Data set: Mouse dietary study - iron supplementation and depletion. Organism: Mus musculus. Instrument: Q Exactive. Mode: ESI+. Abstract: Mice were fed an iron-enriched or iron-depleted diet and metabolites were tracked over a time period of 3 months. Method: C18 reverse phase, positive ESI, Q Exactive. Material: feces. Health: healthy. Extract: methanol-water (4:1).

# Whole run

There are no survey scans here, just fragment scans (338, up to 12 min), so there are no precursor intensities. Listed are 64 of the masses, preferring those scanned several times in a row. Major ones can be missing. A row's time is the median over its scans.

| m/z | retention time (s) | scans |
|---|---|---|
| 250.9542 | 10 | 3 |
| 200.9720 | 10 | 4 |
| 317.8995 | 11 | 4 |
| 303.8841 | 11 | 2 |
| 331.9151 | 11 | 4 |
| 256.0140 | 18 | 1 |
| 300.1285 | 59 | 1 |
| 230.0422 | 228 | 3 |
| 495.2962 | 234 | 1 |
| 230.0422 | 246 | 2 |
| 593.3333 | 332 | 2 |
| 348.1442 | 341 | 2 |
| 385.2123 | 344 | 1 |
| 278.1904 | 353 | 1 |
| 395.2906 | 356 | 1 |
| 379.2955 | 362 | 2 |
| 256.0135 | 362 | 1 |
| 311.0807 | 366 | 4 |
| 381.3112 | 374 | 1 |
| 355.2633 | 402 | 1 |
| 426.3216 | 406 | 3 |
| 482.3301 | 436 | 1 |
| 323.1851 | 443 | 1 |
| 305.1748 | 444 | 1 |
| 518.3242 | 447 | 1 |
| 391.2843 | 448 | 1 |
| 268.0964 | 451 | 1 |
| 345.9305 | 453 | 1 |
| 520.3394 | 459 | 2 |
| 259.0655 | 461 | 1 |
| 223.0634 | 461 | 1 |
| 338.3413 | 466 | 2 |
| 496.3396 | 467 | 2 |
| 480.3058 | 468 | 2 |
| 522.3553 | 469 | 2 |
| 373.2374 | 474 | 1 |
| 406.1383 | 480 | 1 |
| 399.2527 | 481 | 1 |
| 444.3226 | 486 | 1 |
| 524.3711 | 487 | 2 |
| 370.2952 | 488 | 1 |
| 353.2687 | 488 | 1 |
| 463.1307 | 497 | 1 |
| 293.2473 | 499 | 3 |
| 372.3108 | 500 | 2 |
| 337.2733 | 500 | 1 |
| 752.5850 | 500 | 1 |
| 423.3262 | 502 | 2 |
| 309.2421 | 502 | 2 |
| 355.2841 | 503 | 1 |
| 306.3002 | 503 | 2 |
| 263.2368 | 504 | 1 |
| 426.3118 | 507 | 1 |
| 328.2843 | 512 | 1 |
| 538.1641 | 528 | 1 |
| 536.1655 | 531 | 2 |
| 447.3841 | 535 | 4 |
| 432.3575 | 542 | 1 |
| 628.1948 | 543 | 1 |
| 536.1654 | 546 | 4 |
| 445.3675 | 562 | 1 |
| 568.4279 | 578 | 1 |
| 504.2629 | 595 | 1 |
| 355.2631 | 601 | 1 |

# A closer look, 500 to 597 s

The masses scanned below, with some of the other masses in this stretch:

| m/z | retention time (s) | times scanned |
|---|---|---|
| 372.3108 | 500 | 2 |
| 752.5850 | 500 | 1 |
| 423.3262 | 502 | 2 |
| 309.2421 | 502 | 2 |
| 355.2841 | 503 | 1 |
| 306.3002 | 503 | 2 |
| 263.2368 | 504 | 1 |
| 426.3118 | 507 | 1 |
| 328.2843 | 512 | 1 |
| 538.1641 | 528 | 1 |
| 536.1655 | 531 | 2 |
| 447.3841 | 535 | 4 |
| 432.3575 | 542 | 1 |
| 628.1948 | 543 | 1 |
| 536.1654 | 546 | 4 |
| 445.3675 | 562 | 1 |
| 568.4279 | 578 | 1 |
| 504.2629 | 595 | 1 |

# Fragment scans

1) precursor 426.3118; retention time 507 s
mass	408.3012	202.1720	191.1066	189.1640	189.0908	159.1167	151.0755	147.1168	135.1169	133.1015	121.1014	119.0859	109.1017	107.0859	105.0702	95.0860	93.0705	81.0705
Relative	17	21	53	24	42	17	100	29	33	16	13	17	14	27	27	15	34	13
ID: Mass differences fit H2O to 408.3012. By mass alone: 147.1168 C11H15+, 135.1169 C10H15+, 133.1015 C10H13+, 121.1014 C9H13+, 119.0859 C9H11+, 109.1017 C8H13+, 107.0859 C8H11+, 105.0702 C8H9+, 95.0860 C7H11+, 93.0705 C7H9+, 81.0705 C6H9+. No formula scored well. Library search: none.

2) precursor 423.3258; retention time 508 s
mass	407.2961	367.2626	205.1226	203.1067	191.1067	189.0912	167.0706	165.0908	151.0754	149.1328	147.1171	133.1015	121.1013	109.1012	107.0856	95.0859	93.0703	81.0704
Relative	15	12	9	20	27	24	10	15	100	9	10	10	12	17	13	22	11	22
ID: Ion formula probably C29H43O2+. Likely class: Prenol lipids.
Peak assignments:
81.0704 = C6H9+
93.0703 = C7H9+
95.0859 = C7H11+
107.0856 = C8H11+
109.1012 = C8H13+
121.1013 = C9H13+
133.1015 = C10H13+
147.1171 = C11H15+
149.1328 = C11H17+
151.0754 = C9H11O2+
165.0908 = C10H13O2+
189.0912 = C12H13O2+
191.1067 = C12H15O2+
203.1067 = C13H15O2+
205.1226 = C13H17O2+
407.2961 = C28H39O2+ (CH4 lost)

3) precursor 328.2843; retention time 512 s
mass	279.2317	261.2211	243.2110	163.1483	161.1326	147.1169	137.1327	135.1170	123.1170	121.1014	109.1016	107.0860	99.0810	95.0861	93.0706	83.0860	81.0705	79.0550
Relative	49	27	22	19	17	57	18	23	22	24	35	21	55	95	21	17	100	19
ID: Ion C19H38NO3+, likely [M+NH4]+ of C19H34O3; structure open.
Peak assignments:
79.0550 = C6H7+
81.0705 = C6H9+
83.0860 = C6H11+
93.0706 = C7H9+
95.0861 = C7H11+
99.0810 = C6H11O+
107.0860 = C8H11+
109.1016 = C8H13+
121.1014 = C9H13+
123.1170 = C9H15+
135.1170 = C10H15+
137.1327 = C10H17+
147.1169 = C11H15+
161.1326 = C12H17+
163.1483 = C12H19+
243.2110 = C18H27+
261.2211 = C18H29O+
279.2317 = C18H31O2+

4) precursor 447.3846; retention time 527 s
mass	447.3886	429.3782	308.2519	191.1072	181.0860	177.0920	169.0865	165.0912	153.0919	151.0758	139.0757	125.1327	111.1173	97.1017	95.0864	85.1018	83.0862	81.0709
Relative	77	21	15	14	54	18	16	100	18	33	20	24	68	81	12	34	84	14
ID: By mass alone: 169.0865 C9H13O3+, 153.0919 C9H13O2+, 151.0758 C9H11O2+, 139.0757 C8H11O2+, 125.1327 C9H17+, 111.1173 C8H15+, 97.1017 C7H13+, 85.1018 C6H13+, 83.0862 C6H11+. No formula scored well. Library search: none.

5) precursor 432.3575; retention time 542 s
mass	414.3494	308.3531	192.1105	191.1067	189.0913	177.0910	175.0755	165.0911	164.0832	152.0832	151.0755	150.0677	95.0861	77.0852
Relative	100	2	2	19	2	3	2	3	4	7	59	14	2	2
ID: Tentative formulas, best first: C26H46N3O2+ 0.86. The first would be C26H45N3O2 as [M+H]+. Assuming C26H46N3O2+: fragment formulas: 414.3494 C26H44N3O+, 191.1067 C12H15O2+, 151.0755 C9H11O2+. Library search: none.

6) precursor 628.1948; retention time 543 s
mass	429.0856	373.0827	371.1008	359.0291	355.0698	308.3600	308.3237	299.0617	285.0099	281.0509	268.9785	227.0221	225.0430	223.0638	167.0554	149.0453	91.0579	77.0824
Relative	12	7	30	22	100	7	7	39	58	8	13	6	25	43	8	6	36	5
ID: Likely siloxane background ion.

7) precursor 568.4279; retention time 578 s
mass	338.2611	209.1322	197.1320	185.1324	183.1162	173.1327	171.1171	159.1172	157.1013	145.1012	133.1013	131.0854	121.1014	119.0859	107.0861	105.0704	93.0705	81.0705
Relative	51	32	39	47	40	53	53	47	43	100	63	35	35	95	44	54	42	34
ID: By mass alone: 173.1327 C13H17+, 171.1171 C13H15+, 159.1172 C12H15+, 157.1013 C12H13+, 145.1012 C11H13+, 133.1013 C10H13+, 131.0854 C10H11+, 121.1014 C9H13+, 119.0859 C9H11+, 107.0861 C8H11+, 105.0704 C8H9+, 93.0705 C7H9+, 81.0705 C6H9+. No formula scored well. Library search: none.

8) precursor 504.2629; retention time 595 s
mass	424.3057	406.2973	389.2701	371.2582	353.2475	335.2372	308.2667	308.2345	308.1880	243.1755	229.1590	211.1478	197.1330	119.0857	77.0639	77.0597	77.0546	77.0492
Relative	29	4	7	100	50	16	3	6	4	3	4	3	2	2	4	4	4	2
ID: Ion formula probably C24H42NO8S+.

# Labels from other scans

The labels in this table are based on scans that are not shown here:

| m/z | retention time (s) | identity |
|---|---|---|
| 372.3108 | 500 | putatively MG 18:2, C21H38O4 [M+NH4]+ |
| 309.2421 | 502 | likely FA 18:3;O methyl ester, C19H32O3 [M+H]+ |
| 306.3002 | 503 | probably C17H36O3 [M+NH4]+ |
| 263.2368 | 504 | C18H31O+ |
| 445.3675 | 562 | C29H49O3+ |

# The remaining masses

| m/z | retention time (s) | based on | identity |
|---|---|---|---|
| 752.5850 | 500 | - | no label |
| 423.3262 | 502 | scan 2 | tentatively C29H43O2+ |
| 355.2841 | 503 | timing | probably [M+H]+ of the molecule that gives 372.3108 (putatively MG 18:2) |
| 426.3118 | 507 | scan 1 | no label |
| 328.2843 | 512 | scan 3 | probably C19H34O3 [M+NH4]+ |
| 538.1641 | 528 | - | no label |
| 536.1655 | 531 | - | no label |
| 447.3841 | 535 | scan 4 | no label |
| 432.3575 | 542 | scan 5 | no label |
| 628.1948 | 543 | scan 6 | probably a siloxane background ion |
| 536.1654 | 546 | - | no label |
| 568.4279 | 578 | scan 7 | no label |
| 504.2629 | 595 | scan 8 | tentatively C24H42NO8S+ |

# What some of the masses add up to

- At 500 s, 2 masses probably come from one molecule, putatively MG 18:2 (C21H38O4): 372.3108 [M+NH4]+ and 355.2841 [M+H]+.